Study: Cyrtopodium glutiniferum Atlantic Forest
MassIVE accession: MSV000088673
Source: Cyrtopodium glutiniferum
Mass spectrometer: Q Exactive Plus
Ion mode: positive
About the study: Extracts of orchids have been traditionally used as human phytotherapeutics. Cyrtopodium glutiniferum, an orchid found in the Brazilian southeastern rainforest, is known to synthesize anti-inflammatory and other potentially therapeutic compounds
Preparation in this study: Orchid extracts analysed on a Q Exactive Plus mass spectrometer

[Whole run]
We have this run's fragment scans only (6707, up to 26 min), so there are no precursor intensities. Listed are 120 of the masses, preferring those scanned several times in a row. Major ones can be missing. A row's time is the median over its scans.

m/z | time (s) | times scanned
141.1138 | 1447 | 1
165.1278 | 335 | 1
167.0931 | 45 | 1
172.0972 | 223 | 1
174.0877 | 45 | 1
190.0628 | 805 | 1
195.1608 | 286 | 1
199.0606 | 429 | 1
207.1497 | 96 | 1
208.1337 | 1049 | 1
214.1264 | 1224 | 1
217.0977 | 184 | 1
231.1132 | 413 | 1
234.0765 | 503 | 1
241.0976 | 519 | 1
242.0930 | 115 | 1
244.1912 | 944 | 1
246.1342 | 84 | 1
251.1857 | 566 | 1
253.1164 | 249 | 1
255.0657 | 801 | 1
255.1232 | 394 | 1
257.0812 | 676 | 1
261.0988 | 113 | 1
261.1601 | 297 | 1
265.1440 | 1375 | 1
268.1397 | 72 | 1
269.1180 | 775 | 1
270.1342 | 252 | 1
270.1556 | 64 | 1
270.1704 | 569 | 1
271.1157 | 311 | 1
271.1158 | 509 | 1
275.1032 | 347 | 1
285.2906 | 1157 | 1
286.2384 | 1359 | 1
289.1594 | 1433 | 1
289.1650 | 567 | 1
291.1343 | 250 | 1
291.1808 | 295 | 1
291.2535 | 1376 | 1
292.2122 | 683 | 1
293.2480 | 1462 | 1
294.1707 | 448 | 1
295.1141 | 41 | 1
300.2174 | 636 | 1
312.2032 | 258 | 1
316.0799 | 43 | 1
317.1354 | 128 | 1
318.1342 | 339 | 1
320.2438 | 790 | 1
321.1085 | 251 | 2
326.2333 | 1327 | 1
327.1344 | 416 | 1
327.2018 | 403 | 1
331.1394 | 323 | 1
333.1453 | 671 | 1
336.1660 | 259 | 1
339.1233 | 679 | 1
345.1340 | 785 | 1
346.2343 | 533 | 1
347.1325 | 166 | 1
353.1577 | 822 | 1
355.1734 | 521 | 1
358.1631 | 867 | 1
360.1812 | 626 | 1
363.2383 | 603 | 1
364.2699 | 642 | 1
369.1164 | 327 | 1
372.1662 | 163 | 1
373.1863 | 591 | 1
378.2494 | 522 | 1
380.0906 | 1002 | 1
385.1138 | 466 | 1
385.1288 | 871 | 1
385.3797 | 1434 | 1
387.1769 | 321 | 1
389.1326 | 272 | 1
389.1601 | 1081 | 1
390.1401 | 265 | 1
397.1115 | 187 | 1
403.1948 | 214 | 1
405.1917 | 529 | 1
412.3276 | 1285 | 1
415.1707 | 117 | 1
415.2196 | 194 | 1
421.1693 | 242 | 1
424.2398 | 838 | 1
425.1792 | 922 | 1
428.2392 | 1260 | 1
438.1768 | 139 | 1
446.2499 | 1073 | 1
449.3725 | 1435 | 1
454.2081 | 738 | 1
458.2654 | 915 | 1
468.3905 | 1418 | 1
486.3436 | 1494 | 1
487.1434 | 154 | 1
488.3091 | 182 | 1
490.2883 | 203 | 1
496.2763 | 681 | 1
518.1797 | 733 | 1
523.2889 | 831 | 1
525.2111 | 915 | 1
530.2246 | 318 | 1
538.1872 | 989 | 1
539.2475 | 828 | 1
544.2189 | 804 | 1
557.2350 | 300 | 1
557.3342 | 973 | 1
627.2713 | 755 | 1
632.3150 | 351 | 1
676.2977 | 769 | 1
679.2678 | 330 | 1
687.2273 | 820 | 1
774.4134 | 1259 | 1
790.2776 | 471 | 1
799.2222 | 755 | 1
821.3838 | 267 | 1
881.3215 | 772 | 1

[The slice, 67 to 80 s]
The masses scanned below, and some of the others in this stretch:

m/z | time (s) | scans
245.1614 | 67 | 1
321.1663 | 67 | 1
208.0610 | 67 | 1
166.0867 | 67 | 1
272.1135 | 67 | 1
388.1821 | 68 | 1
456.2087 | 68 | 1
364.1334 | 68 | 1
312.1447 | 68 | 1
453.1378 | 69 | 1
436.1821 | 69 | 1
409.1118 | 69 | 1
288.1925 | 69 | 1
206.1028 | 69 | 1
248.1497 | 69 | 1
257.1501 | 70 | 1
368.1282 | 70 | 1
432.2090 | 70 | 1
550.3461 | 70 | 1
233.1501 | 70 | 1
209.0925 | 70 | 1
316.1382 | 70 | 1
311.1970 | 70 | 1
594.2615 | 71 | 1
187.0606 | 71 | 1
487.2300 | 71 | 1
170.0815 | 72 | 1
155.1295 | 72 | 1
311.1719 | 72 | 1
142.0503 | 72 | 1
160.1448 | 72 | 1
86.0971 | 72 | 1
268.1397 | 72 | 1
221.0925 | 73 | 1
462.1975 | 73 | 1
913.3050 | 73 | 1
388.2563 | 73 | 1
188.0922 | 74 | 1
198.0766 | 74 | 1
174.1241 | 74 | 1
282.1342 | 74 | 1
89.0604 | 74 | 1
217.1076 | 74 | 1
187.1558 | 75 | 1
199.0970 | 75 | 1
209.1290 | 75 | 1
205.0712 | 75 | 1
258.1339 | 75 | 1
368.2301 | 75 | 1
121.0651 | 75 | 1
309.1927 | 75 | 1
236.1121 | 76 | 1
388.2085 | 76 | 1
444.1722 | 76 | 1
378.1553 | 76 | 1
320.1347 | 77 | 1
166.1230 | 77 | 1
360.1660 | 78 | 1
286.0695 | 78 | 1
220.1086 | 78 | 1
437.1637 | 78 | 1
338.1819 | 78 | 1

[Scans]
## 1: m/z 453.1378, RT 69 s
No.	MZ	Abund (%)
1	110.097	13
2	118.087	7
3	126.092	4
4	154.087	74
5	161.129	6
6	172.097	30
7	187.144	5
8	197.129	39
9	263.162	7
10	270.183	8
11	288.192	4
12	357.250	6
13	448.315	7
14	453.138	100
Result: Ion formula C16H30KO12+; adduct and structure open. This ion alone may not settle the call.

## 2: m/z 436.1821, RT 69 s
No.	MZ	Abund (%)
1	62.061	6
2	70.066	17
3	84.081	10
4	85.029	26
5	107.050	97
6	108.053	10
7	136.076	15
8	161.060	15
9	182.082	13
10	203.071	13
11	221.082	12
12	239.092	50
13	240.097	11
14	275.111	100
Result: Likely formula C18H26O11 ([M+NH4]+, ion C18H30NO11+).
Peak assignments:
  85.029 C4H5O2+
  107.050 C7H7O+
  161.060 C10H9O2+
  182.082 C9H12NO3+
  203.071 C12H11O3+
  221.082 C12H13O4+

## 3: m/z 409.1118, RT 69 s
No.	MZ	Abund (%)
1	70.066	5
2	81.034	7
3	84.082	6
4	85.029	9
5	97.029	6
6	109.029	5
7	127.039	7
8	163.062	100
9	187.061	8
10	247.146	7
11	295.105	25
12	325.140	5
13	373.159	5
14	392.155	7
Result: Fragments with one fitting formula: 163.062 C7H7N4O+, 127.039 C6H7O3+, 109.029 C6H5O2+, 97.029 C5H5O2+, 85.029 C4H5O2+, 84.082 C5H10N+, 81.034 C5H5O+. No confident formula. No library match.

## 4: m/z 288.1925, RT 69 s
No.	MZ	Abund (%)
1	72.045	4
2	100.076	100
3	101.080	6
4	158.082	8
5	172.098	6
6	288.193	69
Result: Ion formula C13H26N3O4+; adduct and structure open.
Peak assignments:
  72.045 C3H6NO+
  100.076 C5H10NO+
  158.082 C7H12NO3+
  172.098 C8H14NO3+
  288.193 C13H26N3O4+ precursor

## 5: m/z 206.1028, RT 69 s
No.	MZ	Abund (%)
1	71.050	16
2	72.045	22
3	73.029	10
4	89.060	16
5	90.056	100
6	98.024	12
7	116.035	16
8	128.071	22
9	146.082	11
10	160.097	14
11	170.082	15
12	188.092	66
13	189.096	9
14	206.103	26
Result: Ion formula C8H16NO5+; adduct and structure open. Likely class: Carboxylic acids and derivatives.
Peak assignments:
  71.050 C4H7O+
  72.045 C3H6NO+
  73.029 C3H5O2+
  89.060 C4H9O2+
  90.056 C3H8NO2+
  98.024 C4H4NO2+
  116.035 C4H6NO3+ loss of C4H10O2
  128.071 C6H10NO2+ loss of C2H6O3
  146.082 C6H12NO3+ loss of C2H4O2
  160.097 C7H14NO3+ loss of CH2O2
  170.082 C8H12NO3+ loss of 2 H2O
  188.092 C8H14NO4+ loss of H2O
  206.103 C8H16NO5+ precursor

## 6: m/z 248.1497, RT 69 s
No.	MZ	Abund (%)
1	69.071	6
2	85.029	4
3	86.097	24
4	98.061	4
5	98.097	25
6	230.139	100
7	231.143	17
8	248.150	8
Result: Likely formula C11H21NO5 ([M+H]+, ion C11H22NO5+).
Structure candidates for C11H21NO5 [M+H]+, most likely first:
  12% OCC1OC(O)(CN2CCCCC2)C(O)C1O
  5% 2-(hydroxymethyl)-6-piperidin-1-yloxane-3,4,5-triol, OCC1OC(N2CCCCC2)C(O)C(O)C1O
  83% something else
Peak assignments:
  69.071 C5H9+
  85.029 C4H5O2+
  86.097 C5H12N+
  98.061 C5H8NO+
  98.097 C6H12N+
  230.139 C11H20NO4+ loss of H2O
  248.150 C11H22NO5+ precursor

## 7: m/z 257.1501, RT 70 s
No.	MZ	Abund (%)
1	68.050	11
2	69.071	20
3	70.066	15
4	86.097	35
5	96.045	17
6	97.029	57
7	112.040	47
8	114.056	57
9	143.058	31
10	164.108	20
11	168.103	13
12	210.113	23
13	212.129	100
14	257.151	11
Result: Ion formula probably C12H21N2O4+. This ion alone may not settle the call.
Peak assignments:
  68.050 C4H6N+
  69.071 C5H9+
  70.066 C4H8N+
  86.097 C5H12N+
  96.045 C5H6NO+
  97.029 C5H5O2+
  112.040 C5H6NO2+
  114.056 C5H8NO2+
  164.108 C10H14NO+ loss of C2H7NO3
  168.103 C9H14NO2+ loss of C3H7NO2
  210.113 C11H16NO3+ loss of CH5NO
  212.129 C11H18NO3+ loss of CH3NO
  257.151 C12H21N2O4+ precursor

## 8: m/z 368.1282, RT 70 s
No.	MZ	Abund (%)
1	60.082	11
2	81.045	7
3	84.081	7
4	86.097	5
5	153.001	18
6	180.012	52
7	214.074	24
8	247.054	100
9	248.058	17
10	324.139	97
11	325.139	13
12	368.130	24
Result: Neutral losses: CO2 to 324.139. Fragments with one fitting formula: 86.097 C5H12N+, 84.081 C5H10N+, 81.045 C4H5N2+, 60.082 C3H10N+. Ranked ion formulas (unconfirmed): C16H22N3O5S+, score 0.48. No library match.

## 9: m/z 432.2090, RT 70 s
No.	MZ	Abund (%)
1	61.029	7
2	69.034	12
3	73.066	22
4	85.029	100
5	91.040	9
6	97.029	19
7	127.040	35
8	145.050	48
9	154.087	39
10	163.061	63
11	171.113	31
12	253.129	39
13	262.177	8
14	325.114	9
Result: Ion formula C16H34NO12+; adduct and structure open.
Peak assignments:
  61.029 C2H5O2+
  69.034 C4H5O+
  73.066 C4H9O+
  85.029 C4H5O2+
  91.040 C3H7O3+
  97.029 C5H5O2+
  127.040 C6H7O3+
  145.050 C6H9O4+
  154.087 C8H12NO2+
  163.061 C6H11O5+
  253.129 C10H21O7+

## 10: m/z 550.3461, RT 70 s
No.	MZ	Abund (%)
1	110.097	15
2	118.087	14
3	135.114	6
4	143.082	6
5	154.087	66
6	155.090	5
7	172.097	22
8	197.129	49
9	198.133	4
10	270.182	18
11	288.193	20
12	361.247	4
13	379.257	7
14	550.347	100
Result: Fragments with one fitting formula: 172.097 C8H14NO3+, 154.087 C8H12NO2+, 143.082 C6H11N2O2+, 135.114 C5H15N2O2+, 118.087 C5H12NO2+, 110.097 C7H12N+. No confident formula. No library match.

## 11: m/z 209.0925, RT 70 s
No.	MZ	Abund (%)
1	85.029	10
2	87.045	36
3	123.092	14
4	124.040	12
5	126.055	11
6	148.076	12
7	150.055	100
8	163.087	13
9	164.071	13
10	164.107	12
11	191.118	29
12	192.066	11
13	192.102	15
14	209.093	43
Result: Ion formula C10H13N2O3+; adduct and structure open.
Peak assignments:
  85.029 C4H5O2+
  87.045 C4H7O2+
  123.092 C7H11N2+ loss of C3H2O3
  124.040 C6H6NO2+ loss of C4H7NO
  126.055 C6H8NO2+ loss of C4H5NO
  148.076 C9H10NO+ loss of CH3NO2
  150.055 C8H8NO2+ loss of C2H5NO
  163.087 C9H11N2O+ loss of CH2O2
  164.071 C9H10NO2+ loss of CH3NO
  192.066 C10H10NO3+ loss of NH3
  209.093 C10H13N2O3+ precursor

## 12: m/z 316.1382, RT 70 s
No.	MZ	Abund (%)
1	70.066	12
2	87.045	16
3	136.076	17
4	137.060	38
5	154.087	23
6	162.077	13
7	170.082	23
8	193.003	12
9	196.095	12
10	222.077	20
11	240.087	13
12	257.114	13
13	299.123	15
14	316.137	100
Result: Neutral losses: C6H10O4 to 170.082, C6H10O5 to 154.087. Fragments with one fitting formula: 170.082 C8H12NO3+, 162.077 C6H12NO4+, 136.076 C8H10NO+, 87.045 C4H7O2+. Often a marker: 136.076 (tyrosine immonium); isomers are possible. No confident formula. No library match.

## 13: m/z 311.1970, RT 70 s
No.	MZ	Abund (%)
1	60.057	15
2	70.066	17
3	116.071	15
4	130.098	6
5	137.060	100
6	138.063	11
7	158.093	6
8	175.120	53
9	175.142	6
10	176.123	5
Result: Fragments with one fitting formula: 130.098 C5H12N3O+, 116.071 C5H10NO2+, 70.066 C4H8N+. Often a marker: 70.066 (proline immonium); isomers are possible. No confident formula. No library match.

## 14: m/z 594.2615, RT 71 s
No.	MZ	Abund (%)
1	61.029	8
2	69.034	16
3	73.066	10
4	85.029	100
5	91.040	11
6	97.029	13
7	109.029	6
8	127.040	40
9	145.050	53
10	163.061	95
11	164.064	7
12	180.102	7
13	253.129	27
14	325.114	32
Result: Likely formula C22H40O17 ([M+NH4]+, ion C22H44NO17+).
Peak assignments:
  61.029 C2H5O2+
  69.034 C4H5O+
  73.066 C4H9O+
  85.029 C4H5O2+
  91.040 C3H7O3+
  97.029 C5H5O2+
  109.029 C6H5O2+
  127.040 C6H7O3+
  145.050 C6H9O4+
  163.061 C6H11O5+
  180.102 C10H14NO2+
  253.129 C10H21O7+
  325.114 C12H21O10+

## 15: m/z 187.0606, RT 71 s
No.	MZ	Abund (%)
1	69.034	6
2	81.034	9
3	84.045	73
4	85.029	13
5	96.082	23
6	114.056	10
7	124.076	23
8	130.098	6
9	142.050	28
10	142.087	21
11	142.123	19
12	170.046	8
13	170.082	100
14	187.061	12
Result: Ion formula C8H11O5+; adduct and structure open. A better scan would help confirm this. Some main peaks are unassigned, so the spectrum may be mixed.

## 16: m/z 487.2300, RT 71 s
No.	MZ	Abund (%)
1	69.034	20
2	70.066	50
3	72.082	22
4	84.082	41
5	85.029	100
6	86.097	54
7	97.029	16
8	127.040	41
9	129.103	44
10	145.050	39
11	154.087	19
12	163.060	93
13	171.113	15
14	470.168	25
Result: Fragments with one fitting formula: 171.113 C8H15N2O2+, 145.050 C6H9O4+, 129.103 C6H13N2O+, 127.040 C6H7O3+, 97.029 C5H5O2+, 86.097 C5H12N+, 85.029 C4H5O2+, 84.082 C5H10N+, 72.082 C4H10N+, 69.034 C4H5O+. Often a marker: 86.097 (leucine or isoleucine immonium), 84.082 (lysine or pipecolate immonium); isomers are possible. No confident formula. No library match.

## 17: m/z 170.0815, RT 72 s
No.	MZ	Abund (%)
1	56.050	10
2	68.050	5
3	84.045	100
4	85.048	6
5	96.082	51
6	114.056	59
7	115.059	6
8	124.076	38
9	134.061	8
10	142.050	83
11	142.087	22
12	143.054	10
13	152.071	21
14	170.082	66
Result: Ion formula C8H12NO3+; adduct and structure open. May be an in-source fragment.
Peak assignments:
  56.050 C3H6N+
  68.050 C4H6N+
  84.045 C4H6NO+ loss of C4H6O2
  96.082 C6H10N+ loss of C2H2O3
  114.056 C5H8NO2+ loss of C3H4O
  124.076 C7H10NO+ loss of CH2O2
  134.061 C8H8NO+ loss of 2 H2O
  142.050 C6H8NO3+ loss of C2H4
  142.087 C7H12NO2+ loss of CO
  152.071 C8H10NO2+ loss of H2O
  170.082 C8H12NO3+ precursor

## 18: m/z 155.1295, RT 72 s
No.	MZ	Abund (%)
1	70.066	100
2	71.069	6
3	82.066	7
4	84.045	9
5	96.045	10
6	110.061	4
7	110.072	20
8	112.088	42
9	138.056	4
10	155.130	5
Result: Likely formula C7H14N4 ([M+H]+, ion C7H15N4+).
Peak assignments:
  70.066 C4H8N+ loss of C3H7N3
  82.066 C5H8N+ loss of C2H7N3
  110.072 C5H8N3+ loss of C2H7N
  112.088 C5H10N3+ loss of C2H5N
  155.130 C7H15N4+ precursor

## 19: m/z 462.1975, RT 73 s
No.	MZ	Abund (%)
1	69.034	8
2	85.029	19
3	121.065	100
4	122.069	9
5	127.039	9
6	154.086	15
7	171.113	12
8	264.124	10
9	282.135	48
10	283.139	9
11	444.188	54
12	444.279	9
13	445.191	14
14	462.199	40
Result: Likely formula C20H31NO11 ([M+H]+, ion C20H32NO11+).
Structure candidates for C20H31NO11 [M+H]+, most likely first:
  6% OCC1OC(OC2C(O)COC(O)(CNCCc3ccc(O)cc3)C2O)C(O)C(O)C1O (in silico)
  4% OCC1OC(OC2C(CO)OC(O)(CNCCc3ccc(O)cc3)C2O)C(O)C(O)C1O (in silico)
  90% something else
Peak assignments:
  69.034 C4H5O+
  85.029 C4H5O2+
  121.065 C8H9O+
  127.039 C6H7O3+
  154.086 C8H12NO2+
  264.124 C14H18NO4+
  282.135 C14H20NO5+
  444.188 C20H30NO10+ loss of H2O
  462.199 C20H32NO11+ precursor

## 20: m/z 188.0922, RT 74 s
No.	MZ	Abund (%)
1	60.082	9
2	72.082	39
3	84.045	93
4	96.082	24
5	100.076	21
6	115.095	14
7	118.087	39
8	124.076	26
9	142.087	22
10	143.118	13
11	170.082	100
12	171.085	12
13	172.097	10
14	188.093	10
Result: Ion formula C8H14NO4+; adduct and structure open. Likely class: Carboxylic acids and derivatives.
Peak assignments:
  60.082 C3H10N+
  72.082 C4H10N+
  84.045 C4H6NO+
  96.082 C6H10N+ loss of C2H4O4
  100.076 C5H10NO+ loss of C3H4O3
  118.087 C5H12NO2+ loss of C3H2O2
  124.076 C7H10NO+ loss of CH2O2 + H2O
  142.087 C7H12NO2+ loss of CH2O2
  170.082 C8H12NO3+ loss of H2O
  188.093 C8H14NO4+ precursor

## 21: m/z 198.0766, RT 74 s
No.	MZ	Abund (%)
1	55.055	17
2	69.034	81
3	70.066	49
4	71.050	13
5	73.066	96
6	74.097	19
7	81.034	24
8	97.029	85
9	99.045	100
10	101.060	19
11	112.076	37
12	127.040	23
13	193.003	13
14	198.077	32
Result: Ion formula C9H12NO4+; adduct and structure open.
Peak assignments:
  55.055 C4H7+
  69.034 C4H5O+
  70.066 C4H8N+
  71.050 C4H7O+
  73.066 C4H9O+
  81.034 C5H5O+
  97.029 C5H5O2+
  99.045 C5H7O2+ loss of C4H5NO2
  101.060 C5H9O2+ loss of C4H3NO2
  112.076 C6H10NO+ loss of C3H2O3
  127.040 C6H7O3+ loss of C3H5NO
  198.077 C9H12NO4+ precursor

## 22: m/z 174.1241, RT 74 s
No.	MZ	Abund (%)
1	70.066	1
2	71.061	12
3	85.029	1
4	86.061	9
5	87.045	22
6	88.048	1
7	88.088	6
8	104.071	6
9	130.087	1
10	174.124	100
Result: Likely formula C7H15N3O2 ([M+H]+, ion C7H16N3O2+).
Structure candidates for C7H15N3O2 [M+H]+, most likely first:
  13% 4-[[amino(dimethylamino)methylidene]amino]butanoic acid, CN(C)C(N)=NCCCC(=O)O
  87% something else
Peak assignments:
  70.066 C4H8N+
  71.061 C3H7N2+
  85.029 C4H5O2+ loss of C3H11N3
  86.061 C4H8NO+ loss of C3H8N2O
  87.045 C4H7O2+ loss of C3H9N3
  88.088 C3H10N3+ loss of C4H6O2
  104.071 C4H10NO2+ loss of C3H6N2
  130.087 C6H12NO2+ loss of CH4N2
  174.124 C7H16N3O2+ precursor

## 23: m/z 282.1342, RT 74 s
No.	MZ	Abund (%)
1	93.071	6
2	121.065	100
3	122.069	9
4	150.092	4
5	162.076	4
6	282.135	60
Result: Ion formula C14H20NO5+; adduct and structure open.
Peak assignments:
  93.071 C7H9+
  121.065 C8H9O+
  150.092 C9H12NO+
  162.076 C6H12NO4+
  282.135 C14H20NO5+ precursor

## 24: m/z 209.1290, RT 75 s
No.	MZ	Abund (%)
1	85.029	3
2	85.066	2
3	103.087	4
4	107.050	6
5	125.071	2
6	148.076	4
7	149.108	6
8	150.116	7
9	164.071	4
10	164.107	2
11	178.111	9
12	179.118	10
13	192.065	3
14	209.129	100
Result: Ion formula C11H17N2O2+; adduct and structure open.
Peak assignments:
  85.029 C4H5O2+
  85.066 C5H9O+
  103.087 C4H11N2O+
  107.050 C7H7O+
  125.071 C6H9N2O+ loss of C5H8O
  148.076 C9H10NO+ loss of C2H7NO
  149.108 C9H13N2+ loss of C2H4O2
  150.116 C9H14N2+•
  164.071 C9H10NO2+ loss of C2H7N
  164.107 C10H14NO+ loss of CH3NO
  178.111 C10H14N2O+•
  179.118 C10H15N2O+ loss of CH2O
  209.129 C11H17N2O2+ precursor

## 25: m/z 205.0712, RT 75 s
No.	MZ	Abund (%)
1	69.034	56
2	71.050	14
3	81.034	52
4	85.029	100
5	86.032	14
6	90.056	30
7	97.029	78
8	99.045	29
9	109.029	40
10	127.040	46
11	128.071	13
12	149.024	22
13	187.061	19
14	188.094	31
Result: Ion formula C8H13O6+; adduct and structure open.
Peak assignments:
  69.034 C4H5O+
  71.050 C4H7O+
  81.034 C5H5O+
  85.029 C4H5O2+
  97.029 C5H5O2+
  99.045 C5H7O2+
  109.029 C6H5O2+
  127.040 C6H7O3+ loss of C2H6O3
  187.061 C8H11O5+ loss of H2O

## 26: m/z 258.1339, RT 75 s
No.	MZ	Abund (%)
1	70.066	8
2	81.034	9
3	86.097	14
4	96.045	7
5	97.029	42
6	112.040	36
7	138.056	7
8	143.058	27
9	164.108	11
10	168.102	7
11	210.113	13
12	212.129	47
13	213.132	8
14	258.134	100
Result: Ion formula C12H20NO5+; adduct and structure open. Likely class: Carboxylic acids and derivatives.
Peak assignments:
  70.066 C4H8N+
  81.034 C5H5O+
  86.097 C5H12N+
  96.045 C5H6NO+
  97.029 C5H5O2+
  112.040 C5H6NO2+
  138.056 C7H8NO2+
  164.108 C10H14NO+ loss of C2H6O4
  168.102 C9H14NO2+ loss of C3H6O3
  210.113 C11H16NO3+ loss of CH4O2
  212.129 C11H18NO3+ loss of CH2O2
  258.134 C12H20NO5+ precursor

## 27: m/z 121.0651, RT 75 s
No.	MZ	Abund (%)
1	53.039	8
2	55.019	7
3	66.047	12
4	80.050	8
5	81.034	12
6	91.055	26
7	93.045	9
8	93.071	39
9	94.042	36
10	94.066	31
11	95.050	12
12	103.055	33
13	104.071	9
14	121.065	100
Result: Ion formula C8H9O+; adduct and structure open.
Peak assignments:
  53.039 C4H5+ loss of C4H4O
  55.019 C3H3O+ loss of C5H6
  81.034 C5H5O+ loss of C3H4
  91.055 C7H7+ loss of CH2O
  93.071 C7H9+ loss of CO
  94.042 C6H6O+•
  95.050 C6H7O+ loss of C2H2
  103.055 C8H7+ loss of H2O
  121.065 C8H9O+ precursor

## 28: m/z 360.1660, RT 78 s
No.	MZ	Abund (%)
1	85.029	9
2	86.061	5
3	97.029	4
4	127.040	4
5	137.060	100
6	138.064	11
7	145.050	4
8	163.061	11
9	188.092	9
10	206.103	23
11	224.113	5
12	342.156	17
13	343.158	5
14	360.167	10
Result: Ion formula C16H26NO8+; adduct and structure open.
Peak assignments:
  85.029 C4H5O2+
  86.061 C4H8NO+
  97.029 C5H5O2+
  127.040 C6H7O3+
  137.060 C8H9O2+
  145.050 C6H9O4+
  163.061 C6H11O5+
  188.092 C8H14NO4+
  206.103 C8H16NO5+
  224.113 C8H18NO6+
  342.156 C16H24NO7+ loss of H2O
  360.167 C16H26NO8+ precursor

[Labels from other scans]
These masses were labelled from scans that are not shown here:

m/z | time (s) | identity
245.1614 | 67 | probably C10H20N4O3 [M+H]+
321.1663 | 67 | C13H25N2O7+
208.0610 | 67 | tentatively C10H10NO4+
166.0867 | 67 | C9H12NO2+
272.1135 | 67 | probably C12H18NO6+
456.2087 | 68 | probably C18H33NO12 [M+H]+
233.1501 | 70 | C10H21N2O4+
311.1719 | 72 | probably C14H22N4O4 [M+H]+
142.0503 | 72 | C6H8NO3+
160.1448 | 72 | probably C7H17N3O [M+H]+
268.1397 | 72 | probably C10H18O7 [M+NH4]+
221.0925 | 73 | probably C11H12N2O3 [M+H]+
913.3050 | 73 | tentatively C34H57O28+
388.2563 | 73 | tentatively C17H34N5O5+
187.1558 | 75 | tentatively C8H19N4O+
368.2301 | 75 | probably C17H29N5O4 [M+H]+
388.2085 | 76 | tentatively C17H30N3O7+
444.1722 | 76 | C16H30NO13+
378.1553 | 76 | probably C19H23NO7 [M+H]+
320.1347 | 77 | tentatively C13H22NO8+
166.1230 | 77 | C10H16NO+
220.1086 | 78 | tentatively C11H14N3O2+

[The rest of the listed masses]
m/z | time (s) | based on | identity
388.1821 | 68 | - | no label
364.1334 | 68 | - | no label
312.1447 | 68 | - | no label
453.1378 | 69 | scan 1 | probably C16H30KO12+
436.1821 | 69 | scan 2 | probably C18H26O11 [M+NH4]+
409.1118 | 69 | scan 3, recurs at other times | no label (perhaps background, or a peak's tail)
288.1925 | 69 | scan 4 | C13H26N3O4+
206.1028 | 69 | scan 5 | C8H16NO5+
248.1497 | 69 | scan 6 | probably C11H21NO5 [M+H]+
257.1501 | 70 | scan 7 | tentatively C12H21N2O4+
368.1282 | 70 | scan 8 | no label
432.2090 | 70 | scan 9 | C16H34NO12+
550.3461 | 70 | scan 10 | no label
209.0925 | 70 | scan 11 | C10H13N2O3+
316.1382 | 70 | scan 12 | no label
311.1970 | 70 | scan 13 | no label
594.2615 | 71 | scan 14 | probably C22H40O17 [M+NH4]+
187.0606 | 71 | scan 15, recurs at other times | probably C8H11O5+ (the spectrum may be mixed) (perhaps background, or a peak's tail)
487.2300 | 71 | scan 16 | no label
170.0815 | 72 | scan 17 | C8H12NO3+
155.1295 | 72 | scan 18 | probably C7H14N4 [M+H]+
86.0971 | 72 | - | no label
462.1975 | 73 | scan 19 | probably C20H31NO11 [M+H]+
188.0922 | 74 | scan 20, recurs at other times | C8H14NO4+ (perhaps background, or a peak's tail)
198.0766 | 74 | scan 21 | C9H12NO4+
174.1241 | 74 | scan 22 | probably C7H15N3O2 [M+H]+
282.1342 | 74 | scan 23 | C14H20NO5+
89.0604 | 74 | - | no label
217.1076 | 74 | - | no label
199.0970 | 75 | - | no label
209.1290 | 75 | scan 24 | C11H17N2O2+
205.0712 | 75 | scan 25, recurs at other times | C8H13O6+ (perhaps background, or a peak's tail)
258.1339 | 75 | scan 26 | C12H20NO5+
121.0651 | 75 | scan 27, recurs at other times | C8H9O+ (perhaps background, or a peak's tail)
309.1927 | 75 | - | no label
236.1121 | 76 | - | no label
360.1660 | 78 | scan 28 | C16H26NO8+
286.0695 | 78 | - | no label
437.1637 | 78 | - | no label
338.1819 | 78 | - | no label